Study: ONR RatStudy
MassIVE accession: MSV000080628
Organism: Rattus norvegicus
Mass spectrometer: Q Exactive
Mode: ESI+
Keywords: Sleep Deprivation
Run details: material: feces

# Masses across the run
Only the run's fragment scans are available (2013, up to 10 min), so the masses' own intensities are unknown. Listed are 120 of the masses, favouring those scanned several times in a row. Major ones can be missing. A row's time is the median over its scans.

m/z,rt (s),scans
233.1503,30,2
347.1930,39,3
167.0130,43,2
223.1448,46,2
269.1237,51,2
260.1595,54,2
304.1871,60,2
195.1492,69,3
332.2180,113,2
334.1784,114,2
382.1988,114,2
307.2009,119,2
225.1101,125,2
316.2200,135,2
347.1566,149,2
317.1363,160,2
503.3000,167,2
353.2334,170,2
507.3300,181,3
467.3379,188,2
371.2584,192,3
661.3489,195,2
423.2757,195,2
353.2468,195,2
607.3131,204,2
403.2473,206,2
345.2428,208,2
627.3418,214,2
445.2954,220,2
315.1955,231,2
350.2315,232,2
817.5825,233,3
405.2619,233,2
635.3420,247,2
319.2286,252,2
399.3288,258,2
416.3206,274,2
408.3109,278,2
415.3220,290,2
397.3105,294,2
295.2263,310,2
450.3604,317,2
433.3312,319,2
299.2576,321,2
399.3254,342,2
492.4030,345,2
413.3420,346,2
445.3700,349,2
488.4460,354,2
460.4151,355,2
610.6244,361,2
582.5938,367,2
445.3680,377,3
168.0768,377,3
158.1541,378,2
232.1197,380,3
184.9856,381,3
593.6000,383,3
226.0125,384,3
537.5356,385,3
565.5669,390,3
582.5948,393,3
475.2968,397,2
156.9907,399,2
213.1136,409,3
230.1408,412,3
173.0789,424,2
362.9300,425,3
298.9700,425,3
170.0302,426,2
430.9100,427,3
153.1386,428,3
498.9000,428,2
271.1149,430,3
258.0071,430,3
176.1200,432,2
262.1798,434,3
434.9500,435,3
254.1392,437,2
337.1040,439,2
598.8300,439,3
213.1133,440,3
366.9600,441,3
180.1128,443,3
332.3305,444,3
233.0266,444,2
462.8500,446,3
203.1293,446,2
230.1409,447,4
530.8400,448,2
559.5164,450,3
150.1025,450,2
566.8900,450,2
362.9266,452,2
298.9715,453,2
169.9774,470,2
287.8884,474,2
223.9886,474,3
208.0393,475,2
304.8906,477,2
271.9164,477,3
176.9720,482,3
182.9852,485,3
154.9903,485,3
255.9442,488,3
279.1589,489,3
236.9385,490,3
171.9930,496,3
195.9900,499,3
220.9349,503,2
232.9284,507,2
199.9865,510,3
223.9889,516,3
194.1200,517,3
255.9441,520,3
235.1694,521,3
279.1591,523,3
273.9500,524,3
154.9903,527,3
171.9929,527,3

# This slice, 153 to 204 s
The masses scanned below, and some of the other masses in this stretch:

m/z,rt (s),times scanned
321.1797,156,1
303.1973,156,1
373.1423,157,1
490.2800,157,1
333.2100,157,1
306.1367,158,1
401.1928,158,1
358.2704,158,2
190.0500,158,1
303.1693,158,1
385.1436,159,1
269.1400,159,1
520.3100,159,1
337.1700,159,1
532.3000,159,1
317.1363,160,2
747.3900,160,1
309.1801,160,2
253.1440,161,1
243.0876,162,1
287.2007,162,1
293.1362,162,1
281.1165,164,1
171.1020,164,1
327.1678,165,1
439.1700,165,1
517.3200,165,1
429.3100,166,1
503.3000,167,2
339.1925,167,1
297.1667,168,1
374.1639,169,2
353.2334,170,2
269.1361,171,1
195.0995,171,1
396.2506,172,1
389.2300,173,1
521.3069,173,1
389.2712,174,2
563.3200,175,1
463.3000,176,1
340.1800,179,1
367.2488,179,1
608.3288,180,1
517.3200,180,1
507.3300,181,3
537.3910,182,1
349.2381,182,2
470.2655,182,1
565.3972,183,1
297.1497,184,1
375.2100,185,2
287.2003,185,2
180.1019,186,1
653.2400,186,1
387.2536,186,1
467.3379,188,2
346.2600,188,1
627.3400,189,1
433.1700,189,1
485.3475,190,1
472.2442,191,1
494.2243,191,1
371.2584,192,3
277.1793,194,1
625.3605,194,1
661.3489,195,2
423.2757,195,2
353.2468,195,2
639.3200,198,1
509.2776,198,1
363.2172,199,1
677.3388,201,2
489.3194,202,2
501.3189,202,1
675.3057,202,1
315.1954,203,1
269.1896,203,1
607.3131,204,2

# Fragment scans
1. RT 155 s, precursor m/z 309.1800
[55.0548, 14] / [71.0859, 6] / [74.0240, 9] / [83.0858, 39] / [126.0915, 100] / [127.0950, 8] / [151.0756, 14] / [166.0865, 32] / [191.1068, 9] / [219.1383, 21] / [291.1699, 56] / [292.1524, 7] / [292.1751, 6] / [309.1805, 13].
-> Ion formula probably C16H25N2O4+. This spectrum alone may not be enough to confirm it.
Peaks:
  55.0548: C4H7+
  71.0859: C5H11+
  74.0240: C2H4NO2+
  83.0858: C6H11+
  126.0915: C7H12NO+
  151.0756: C9H11O2+
  166.0865: C9H12NO2+
  191.1068: C12H15O2+
  219.1383: C14H19O2+ (C2H6N2O2 lost)
  291.1699: C16H23N2O3+ (H2O lost)
  309.1805: precursor

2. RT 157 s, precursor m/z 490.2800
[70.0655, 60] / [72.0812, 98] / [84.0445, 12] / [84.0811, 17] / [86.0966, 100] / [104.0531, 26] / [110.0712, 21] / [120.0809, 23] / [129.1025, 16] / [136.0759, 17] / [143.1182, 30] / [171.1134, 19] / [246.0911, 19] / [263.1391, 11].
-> Low-mass fragments fit 143.1182 C7H15N2O+, 120.0809 C8H10N+, 110.0712 C5H8N3+, 86.0966 C5H12N+, 84.0811 C5H10N+, 84.0445 C4H6NO+, 72.0812 C4H10N+, 70.0655 C4H8N+.

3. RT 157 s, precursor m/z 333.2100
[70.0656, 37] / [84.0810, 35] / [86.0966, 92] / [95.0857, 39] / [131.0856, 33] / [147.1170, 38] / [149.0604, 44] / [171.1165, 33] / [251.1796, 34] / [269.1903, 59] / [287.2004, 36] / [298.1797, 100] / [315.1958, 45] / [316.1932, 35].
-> Low-mass fragments fit 171.1165 C13H15+, 147.1170 C11H15+, 131.0856 C10H11+, 95.0857 C7H11+, 86.0966 C5H12N+, 84.0810 C5H10N+, 70.0656 C4H8N+.

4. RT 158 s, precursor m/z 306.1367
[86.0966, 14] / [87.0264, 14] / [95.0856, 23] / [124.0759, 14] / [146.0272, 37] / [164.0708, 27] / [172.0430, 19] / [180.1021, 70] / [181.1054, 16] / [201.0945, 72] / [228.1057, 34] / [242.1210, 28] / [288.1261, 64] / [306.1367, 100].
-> Likely formula C13H23NO5S ([M+H]+, ion C13H24NO5S+).
Peaks:
  86.0966: C5H12N+
  87.0264: C4H7S+
  95.0856: C7H11+
  124.0759: C7H10NO+
  146.0272: C5H8NO2S+
  164.0708: C9H10NO2+
  172.0430: C7H10NO2S+
  180.1021: C10H14NO2+
  201.0945: C10H17O2S+
  228.1057: C11H18NO2S+ (C2H6O3 lost)
  242.1210: C12H20NO2S+ (CH2O2 + H2O lost)
  288.1261: C13H22NO4S+ (H2O lost)
  306.1367: precursor

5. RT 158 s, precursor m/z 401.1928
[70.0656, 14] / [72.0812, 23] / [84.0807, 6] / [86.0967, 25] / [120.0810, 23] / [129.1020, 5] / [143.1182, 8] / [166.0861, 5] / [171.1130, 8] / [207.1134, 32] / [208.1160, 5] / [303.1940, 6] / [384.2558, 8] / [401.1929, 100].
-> Formula candidates: C18H29N2O8+ 0.23. Low-mass fragments fit 143.1182 C7H15N2O+, 120.0810 C8H10N+, 86.0967 C5H12N+, 84.0807 C5H10N+, 72.0812 C4H10N+, 70.0656 C4H8N+.

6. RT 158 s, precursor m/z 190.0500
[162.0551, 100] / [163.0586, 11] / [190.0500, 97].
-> [M+H]+ of C10H7NO3; best candidate, uncertain: Kynurenic acid, O=C(O)c1cc(=O)c2ccccc2[nH]1.
Peaks:
  162.0551: C9H8NO2+ (CO lost)
  190.0500: precursor
Possible structures for C10H7NO3 [M+H]+ (probability):
  Kynurenic acid, O=C(O)c1cc(=O)c2ccccc2[nH]1, p=0.65
  8-hydroxy-2-quinolinecarboxylic acid, O=C(O)c1ccc2cccc(O)c2n1, p=0.05
  not listed, p=0.30

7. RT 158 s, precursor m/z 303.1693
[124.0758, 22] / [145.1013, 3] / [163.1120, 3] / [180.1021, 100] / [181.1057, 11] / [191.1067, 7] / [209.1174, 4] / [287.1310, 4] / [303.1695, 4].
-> Ion formula probably C17H23N2O3+.
Peaks:
  124.0758: C7H10NO+
  180.1021: C10H14NO2+
  191.1067: C12H15O2+
  303.1695: precursor

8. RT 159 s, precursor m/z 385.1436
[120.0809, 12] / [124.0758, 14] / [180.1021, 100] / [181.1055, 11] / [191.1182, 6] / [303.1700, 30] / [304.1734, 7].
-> Formula candidates: C17H25N2O6S+ 0.23. Low-mass fragments fit 120.0809 C8H10N+.

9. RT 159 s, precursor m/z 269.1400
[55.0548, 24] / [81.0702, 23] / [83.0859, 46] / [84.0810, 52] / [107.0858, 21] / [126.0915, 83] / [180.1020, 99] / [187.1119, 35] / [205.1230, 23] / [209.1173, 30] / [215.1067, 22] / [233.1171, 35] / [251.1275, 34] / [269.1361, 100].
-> Mass differences fit CH2O2 + H2O to 205.1230. Low-mass fragments fit 107.0858 C8H11+, 84.0810 C5H10N+, 83.0859 C6H11+, 81.0702 C6H9+, 55.0548 C4H7+.

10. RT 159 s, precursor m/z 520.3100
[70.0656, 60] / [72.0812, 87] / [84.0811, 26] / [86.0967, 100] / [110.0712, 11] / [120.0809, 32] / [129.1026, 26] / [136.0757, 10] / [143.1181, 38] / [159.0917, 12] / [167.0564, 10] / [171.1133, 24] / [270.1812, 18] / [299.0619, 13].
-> Low-mass fragments fit 159.0917 C10H11N2+, 129.1026 C6H13N2O+, 120.0809 C8H10N+, 110.0712 C5H8N3+, 86.0967 C5H12N+, 84.0811 C5H10N+, 72.0812 C4H10N+, 70.0656 C4H8N+.

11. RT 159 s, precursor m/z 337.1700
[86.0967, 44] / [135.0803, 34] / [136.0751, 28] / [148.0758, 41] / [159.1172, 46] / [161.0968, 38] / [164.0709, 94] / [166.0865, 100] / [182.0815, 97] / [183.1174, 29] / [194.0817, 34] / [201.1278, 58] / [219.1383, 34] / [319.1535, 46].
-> Low-mass fragments fit 159.1172 C12H15+, 86.0967 C5H12N+.

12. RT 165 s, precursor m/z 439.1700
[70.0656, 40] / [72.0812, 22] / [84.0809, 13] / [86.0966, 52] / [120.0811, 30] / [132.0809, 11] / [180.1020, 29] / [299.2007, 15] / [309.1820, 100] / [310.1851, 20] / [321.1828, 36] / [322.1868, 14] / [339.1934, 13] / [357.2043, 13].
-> Low-mass fragments fit 132.0809 C9H10N+, 120.0811 C8H10N+, 86.0966 C5H12N+, 84.0809 C5H10N+, 72.0812 C4H10N+, 70.0656 C4H8N+.

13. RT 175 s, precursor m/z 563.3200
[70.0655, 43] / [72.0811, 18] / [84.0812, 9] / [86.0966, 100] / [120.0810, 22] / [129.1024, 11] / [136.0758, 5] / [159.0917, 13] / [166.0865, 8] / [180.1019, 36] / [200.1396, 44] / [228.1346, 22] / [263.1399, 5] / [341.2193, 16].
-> Low-mass fragments fit 159.0917 C10H11N2+, 120.0810 C8H10N+, 86.0966 C5H12N+, 84.0812 C5H10N+, 72.0811 C4H10N+, 70.0655 C4H8N+.

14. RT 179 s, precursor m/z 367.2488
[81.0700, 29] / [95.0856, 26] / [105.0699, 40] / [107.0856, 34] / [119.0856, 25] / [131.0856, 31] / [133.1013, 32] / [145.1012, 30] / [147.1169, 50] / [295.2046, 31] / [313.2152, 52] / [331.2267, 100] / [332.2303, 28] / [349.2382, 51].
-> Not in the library, but it fragments like Ciprostene (CCCCCC(O)C=CC1C(O)CC2(C)CC(=CCCCC(=O)O)CC12) offset by +1.9793 = +O -CH2. Likely C21H34O5, observed as [M+H]+. The scaffold is a hypothesis.
Peaks:
  81.0700: C6H9+
  95.0856: C7H11+
  105.0699: C8H9+
  107.0856: C8H11+
  119.0856: C9H11+
  131.0856: C10H11+
  133.1013: C10H13+
  145.1012: C11H13+
  147.1169: C11H15+
  295.2046: C21H27O+
  313.2152: C21H29O2+ (3 H2O lost)
  331.2267: C21H31O3+ (2 H2O lost)
  349.2382: C21H33O4+ (H2O lost)

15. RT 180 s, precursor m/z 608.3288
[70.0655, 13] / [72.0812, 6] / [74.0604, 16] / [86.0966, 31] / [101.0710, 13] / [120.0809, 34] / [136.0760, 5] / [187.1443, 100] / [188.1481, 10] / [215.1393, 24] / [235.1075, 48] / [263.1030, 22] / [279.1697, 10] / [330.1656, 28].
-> Likely formula C29H45N5O9 ([M+H]+, ion C29H46N5O9+).
Peaks:
  70.0655: C4H8N+
  72.0812: C4H10N+
  74.0604: C3H8NO+
  86.0966: C5H12N+
  101.0710: C4H9N2O+
  120.0809: C8H10N+
  136.0760: C8H10NO+
  187.1443: C9H19N2O2+
  215.1393: C10H19N2O3+
  235.1075: C12H15N2O3+
  263.1030: C13H15N2O4+
  279.1697: C15H23N2O3+
  330.1656: C14H24N3O6+

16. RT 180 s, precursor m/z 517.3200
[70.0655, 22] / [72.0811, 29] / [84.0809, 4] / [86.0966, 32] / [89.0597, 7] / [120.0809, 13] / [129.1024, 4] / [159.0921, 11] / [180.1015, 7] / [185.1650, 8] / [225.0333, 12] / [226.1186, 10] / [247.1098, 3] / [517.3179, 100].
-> Low-mass fragments fit 159.0921 C10H11N2+, 120.0809 C8H10N+, 89.0597 C4H9O2+, 86.0966 C5H12N+, 84.0809 C5H10N+, 72.0811 C4H10N+, 70.0655 C4H8N+.

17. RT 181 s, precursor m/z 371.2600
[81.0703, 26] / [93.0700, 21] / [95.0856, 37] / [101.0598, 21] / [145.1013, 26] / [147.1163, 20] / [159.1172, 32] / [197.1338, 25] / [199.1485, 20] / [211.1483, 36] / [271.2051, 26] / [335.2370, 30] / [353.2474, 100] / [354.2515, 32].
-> Low-mass fragments fit 159.1172 C12H15+, 147.1163 C11H15+, 145.1013 C11H13+, 95.0856 C7H11+, 93.0700 C7H9+, 81.0703 C6H9+.

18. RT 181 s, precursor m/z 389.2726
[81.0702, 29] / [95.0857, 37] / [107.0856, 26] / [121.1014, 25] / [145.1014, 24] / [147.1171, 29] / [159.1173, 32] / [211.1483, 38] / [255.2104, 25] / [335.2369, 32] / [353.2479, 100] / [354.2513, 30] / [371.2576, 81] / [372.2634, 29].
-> Low-mass fragments fit 159.1173 C12H15+, 147.1171 C11H15+, 145.1014 C11H13+, 121.1014 C9H13+, 107.0856 C8H11+, 95.0857 C7H11+, 81.0702 C6H9+.

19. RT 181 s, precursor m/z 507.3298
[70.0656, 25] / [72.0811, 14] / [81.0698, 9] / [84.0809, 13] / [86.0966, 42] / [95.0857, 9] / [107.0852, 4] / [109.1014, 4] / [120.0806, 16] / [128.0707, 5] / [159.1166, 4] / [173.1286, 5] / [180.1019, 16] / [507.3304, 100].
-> Low-mass fragments fit 159.1166 C12H15+, 120.0806 C8H10N+, 109.1014 C8H13+, 107.0852 C8H11+, 95.0857 C7H11+, 86.0966 C5H12N+, 84.0809 C5H10N+, 81.0698 C6H9+, 72.0811 C4H10N+, 70.0656 C4H8N+.

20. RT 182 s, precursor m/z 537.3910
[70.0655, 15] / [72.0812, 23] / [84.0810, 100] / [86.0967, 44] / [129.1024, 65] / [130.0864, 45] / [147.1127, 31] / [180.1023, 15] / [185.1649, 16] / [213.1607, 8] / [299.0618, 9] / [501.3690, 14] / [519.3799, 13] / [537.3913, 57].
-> Likely formula C30H52N2O6 ([M+H]+, ion C30H53N2O6+). Class: Steroids and steroid derivatives.
Peaks:
  70.0655: C4H8N+
  72.0812: C4H10N+
  84.0810: C5H10N+
  86.0967: C5H12N+
  129.1024: C6H13N2O+
  130.0864: C6H12NO2+
  147.1127: C6H15N2O2+
  180.1023: C10H14NO2+
  185.1649: C10H21N2O+
  213.1607: C11H21N2O2+
  501.3690: C30H49N2O4+ (2 H2O lost)
  519.3799: C30H51N2O5+ (H2O lost)
  537.3913: precursor
Possible structures for C30H52N2O6 [M+H]+ (probability):
  Lys-bMCA, CC(CCC(=O)NC(CCCCN)C(=O)O)C1CCC2C3C(O)C(O)C4CC(O)CCC4(C)C3CCC12C (in silico), p=0.07
  Lys-CA, CC(CCC(=O)NC(CCCCN)C(=O)O)C1CCC2C3C(O)CC4CC(O)CCC4(C)C3CC(O)C12C, p=0.05
  not listed, p=0.88

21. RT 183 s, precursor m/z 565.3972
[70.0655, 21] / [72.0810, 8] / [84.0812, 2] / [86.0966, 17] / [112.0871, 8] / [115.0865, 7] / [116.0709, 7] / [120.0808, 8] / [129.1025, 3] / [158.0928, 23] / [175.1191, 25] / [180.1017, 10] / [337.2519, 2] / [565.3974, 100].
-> [M+H]+ of C30H52N4O6; probably Arg-CA, CC(CCC(=O)NC(CCCNC(=N)N)C(=O)O)C1CCC2C3C(O)CC4CC(O)CCC4(C)C3CC(O)C12C or a near isomer. Class: Steroids and steroid derivatives. A better scan would help confirm this.
Peaks:
  70.0655: C4H8N+
  72.0810: C4H10N+
  84.0812: C5H10N+
  86.0966: C5H12N+
  112.0871: C5H10N3+
  115.0865: C5H11N2O+
  116.0709: C5H10NO2+
  120.0808: C8H10N+
  129.1025: C6H13N2O+
  158.0928: C6H12N3O2+
  175.1191: C6H15N4O2+
  180.1017: C10H14NO2+
  565.3974: precursor

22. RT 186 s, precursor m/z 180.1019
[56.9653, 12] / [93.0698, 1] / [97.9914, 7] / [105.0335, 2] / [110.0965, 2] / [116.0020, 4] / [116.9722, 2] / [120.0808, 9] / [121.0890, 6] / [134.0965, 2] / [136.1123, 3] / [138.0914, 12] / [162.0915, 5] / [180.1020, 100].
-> Ion formula C10H14NO2+; adduct and structure open. May be an in-source fragment.
Peaks:
  93.0698: C7H9+ (C3H5NO2 lost)
  105.0335: C7H5O+ (C3H9NO lost)
  110.0965: C7H12N+ (C3H2O2 lost)
  120.0808: C8H10N+ (C2H4O2 lost)
  121.0890: C8H11N+•
  134.0965: C9H12N+ (CH2O2 lost)
  136.1123: C9H14N+ (CO2 lost)
  138.0914: C8H12NO+ (C2H2O lost)
  162.0915: C10H12NO+ (H2O lost)
  180.1020: precursor

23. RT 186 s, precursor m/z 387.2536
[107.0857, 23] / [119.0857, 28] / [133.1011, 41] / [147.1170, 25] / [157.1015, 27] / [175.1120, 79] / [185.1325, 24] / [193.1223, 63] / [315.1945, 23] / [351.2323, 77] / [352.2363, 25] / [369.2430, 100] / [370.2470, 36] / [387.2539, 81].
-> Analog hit: a known compound | CC(CCC(=O)O)C1CCC2C3C(=O)CC4CC(=O)CCC4(C)C3CCC12C | [M+H-H2O]+ | delta +15.9949 | +O. Ion formula C24H35O4+. The scaffold is a hypothesis.
Peaks:
  107.0857: C8H11+
  119.0857: C9H11+
  133.1011: C10H13+
  147.1170: C11H15+
  157.1015: C12H13+
  175.1120: C12H15O+
  185.1325: C14H17+
  193.1223: C12H17O2+
  351.2323: C24H31O2+ (2 H2O lost)
  369.2430: C24H33O3+ (H2O lost)
  387.2539: precursor

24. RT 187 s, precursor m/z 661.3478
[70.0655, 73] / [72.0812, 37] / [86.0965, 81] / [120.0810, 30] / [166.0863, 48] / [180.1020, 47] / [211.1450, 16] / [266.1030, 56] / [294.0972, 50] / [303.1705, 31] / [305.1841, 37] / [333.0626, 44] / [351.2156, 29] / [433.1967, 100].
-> Ion formula probably C33H49N4O10+. A better scan would help confirm this.
Peaks:
  70.0655: C4H8N+
  72.0812: C4H10N+
  86.0965: C5H12N+
  120.0810: C8H10N+
  166.0863: C9H12NO2+
  180.1020: C10H14NO2+
  211.1450: C11H19N2O2+
  266.1030: C13H16NO5+
  294.0972: C14H16NO6+
  303.1705: C17H23N2O3+
  433.1967: C22H29N2O7+

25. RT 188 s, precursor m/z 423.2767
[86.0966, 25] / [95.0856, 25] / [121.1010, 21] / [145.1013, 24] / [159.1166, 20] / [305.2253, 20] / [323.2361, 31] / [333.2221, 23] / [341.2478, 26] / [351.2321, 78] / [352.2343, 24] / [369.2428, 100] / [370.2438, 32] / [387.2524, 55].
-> Low-mass fragments fit 159.1166 C12H15+, 145.1013 C11H13+, 121.1010 C9H13+, 95.0856 C7H11+, 86.0966 C5H12N+.

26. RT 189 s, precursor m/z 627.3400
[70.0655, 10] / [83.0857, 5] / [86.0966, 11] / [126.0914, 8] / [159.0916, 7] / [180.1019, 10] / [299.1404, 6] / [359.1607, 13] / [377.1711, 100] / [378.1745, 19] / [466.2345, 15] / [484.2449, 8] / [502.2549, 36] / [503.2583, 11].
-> Ion formula probably C33H47N4O8+.
Peaks:
  70.0655: C4H8N+
  83.0857: C6H11+
  86.0966: C5H12N+
  126.0914: C7H12NO+
  159.0916: C10H11N2+
  180.1019: C10H14NO2+
  299.1404: C17H19N2O3+
  359.1607: C19H23N2O5+
  377.1711: C19H25N2O6+
  466.2345: C26H32N3O5+
  484.2449: C26H34N3O6+
  502.2549: C26H36N3O7+

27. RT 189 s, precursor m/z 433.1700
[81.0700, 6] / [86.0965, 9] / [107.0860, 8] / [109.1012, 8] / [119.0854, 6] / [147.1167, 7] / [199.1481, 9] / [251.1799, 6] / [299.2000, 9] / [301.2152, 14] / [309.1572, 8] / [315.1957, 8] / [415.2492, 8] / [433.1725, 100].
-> Low-mass fragments fit 147.1167 C11H15+, 119.0854 C9H11+, 109.1012 C8H13+, 107.0860 C8H11+, 86.0965 C5H12N+, 81.0700 C6H9+.

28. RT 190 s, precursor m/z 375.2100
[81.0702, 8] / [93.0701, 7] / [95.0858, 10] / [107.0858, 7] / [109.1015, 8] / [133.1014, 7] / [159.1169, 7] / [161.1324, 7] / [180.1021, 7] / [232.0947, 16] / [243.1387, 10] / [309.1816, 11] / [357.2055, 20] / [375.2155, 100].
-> Low-mass fragments fit 161.1324 C12H17+, 159.1169 C12H15+, 133.1014 C10H13+, 109.1015 C8H13+, 107.0858 C8H11+, 95.0858 C7H11+, 93.0701 C7H9+, 81.0702 C6H9+.

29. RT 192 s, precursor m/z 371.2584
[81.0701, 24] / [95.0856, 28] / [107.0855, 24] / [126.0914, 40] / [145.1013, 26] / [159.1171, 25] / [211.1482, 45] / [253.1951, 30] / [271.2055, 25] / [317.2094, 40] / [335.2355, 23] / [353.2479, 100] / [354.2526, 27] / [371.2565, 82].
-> Mass differences fit H2O to 353.2479. Low-mass fragments fit 159.1171 C12H15+, 145.1013 C11H13+, 107.0855 C8H11+, 95.0856 C7H11+, 81.0701 C6H9+.

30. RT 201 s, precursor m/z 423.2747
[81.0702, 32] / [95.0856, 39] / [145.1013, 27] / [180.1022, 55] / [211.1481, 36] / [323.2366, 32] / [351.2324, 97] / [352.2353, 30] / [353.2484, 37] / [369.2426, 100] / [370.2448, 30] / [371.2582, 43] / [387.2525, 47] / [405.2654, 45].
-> Likely formula C24H38O6 ([M+H]+, ion C24H39O6+). Class: Steroids and steroid derivatives.
Peaks:
  81.0702: C6H9+
  95.0856: C7H11+
  145.1013: C11H13+
  211.1481: C16H19+
  323.2366: C23H31O+
  351.2324: C24H31O2+
  369.2426: C24H33O3+ (3 H2O lost)
  387.2525: C24H35O4+ (2 H2O lost)
  405.2654: C24H37O5+ (H2O lost)
Possible structures for C24H38O6 [M+H]+ (probability):
  CC(CCC(=O)O)C1CCC2C3C(O)CC4CC(O)CCC4(C)C3C(=O)C(O)C12C, p=0.14
  CC(CCC(=O)O)C1CCC2C3C(=O)C(O)C4CC(O)CCC4(C)C3CC(O)C12C, p=0.09
  not listed, p=0.77

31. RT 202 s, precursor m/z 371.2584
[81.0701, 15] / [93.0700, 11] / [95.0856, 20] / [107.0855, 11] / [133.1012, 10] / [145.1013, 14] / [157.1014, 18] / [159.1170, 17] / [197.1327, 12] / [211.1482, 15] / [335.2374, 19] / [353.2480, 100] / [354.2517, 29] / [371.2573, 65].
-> Ion formula C24H35O3+; adduct and structure open. Class: Steroids and steroid derivatives. May be an in-source fragment.
Peaks:
  81.0701: C6H9+
  93.0700: C7H9+
  95.0856: C7H11+
  107.0855: C8H11+
  133.1012: C10H13+
  145.1013: C11H13+
  157.1014: C12H13+
  159.1170: C12H15+
  197.1327: C15H17+
  211.1482: C16H19+
  335.2374: C24H31O+ (2 H2O lost)
  353.2480: C24H33O2+ (H2O lost)
  371.2573: precursor

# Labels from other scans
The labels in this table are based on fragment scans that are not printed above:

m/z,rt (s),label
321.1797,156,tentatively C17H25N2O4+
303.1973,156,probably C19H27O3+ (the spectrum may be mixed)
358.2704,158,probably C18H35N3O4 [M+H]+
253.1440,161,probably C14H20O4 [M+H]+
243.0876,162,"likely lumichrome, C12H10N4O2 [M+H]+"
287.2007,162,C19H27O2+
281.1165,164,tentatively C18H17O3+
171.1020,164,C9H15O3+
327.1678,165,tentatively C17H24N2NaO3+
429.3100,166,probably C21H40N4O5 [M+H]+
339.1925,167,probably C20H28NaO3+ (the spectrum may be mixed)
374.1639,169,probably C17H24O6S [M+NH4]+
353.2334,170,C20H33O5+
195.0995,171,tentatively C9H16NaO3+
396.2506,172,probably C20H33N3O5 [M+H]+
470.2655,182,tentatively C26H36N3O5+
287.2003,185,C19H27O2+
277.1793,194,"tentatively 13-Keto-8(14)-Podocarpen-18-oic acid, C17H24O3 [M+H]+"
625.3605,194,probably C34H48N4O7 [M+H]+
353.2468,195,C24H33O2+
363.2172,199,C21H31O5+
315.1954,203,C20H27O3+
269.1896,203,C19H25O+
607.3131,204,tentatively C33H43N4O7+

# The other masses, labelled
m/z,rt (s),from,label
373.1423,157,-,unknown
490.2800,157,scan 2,unknown
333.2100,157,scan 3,unknown
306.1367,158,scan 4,probably C13H23NO5S [M+H]+
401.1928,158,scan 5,unknown
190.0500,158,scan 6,"tentatively Kynurenic acid, C10H7NO3 [M+H]+"
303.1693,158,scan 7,tentatively C17H23N2O3+
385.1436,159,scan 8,unknown
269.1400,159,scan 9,unknown
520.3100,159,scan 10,unknown
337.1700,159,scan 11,unknown
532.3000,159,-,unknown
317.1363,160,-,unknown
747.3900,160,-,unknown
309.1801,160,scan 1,tentatively C16H25N2O4+
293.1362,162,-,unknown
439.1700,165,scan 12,unknown
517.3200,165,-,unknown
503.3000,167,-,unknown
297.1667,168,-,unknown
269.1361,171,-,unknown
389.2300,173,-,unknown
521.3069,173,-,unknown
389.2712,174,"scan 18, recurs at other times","unknown (perhaps background, or a peak's tail)"
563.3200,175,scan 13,unknown
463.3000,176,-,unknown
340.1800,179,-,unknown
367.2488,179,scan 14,probably C21H34O5 [M+H]+
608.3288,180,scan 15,probably C29H45N5O9 [M+H]+
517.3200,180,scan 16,unknown
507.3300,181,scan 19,unknown
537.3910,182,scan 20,probably C30H52N2O6 [M+H]+
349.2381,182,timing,probably [M+H-H2O]+ of the molecule that gives 367.2488 (C21H34O5)
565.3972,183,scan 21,"likely Arg-CA or an isomer, C30H52N4O6 [M+H]+"
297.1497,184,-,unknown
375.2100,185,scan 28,unknown
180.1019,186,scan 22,C10H14NO2+
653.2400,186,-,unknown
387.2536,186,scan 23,C24H35O4+
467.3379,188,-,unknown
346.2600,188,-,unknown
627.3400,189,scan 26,tentatively C33H47N4O8+
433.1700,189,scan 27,unknown
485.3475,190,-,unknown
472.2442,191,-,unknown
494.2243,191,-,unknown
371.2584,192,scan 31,C24H35O3+
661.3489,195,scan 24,tentatively C33H49N4O10+
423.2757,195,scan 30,probably C24H38O6 [M+H]+
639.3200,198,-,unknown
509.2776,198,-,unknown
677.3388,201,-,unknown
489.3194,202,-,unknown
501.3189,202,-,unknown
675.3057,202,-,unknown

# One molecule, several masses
- At 179 s, 2 masses probably come from one molecule, C21H34O5: 367.2488 [M+H]+ and 349.2381 [M+H-H2O]+.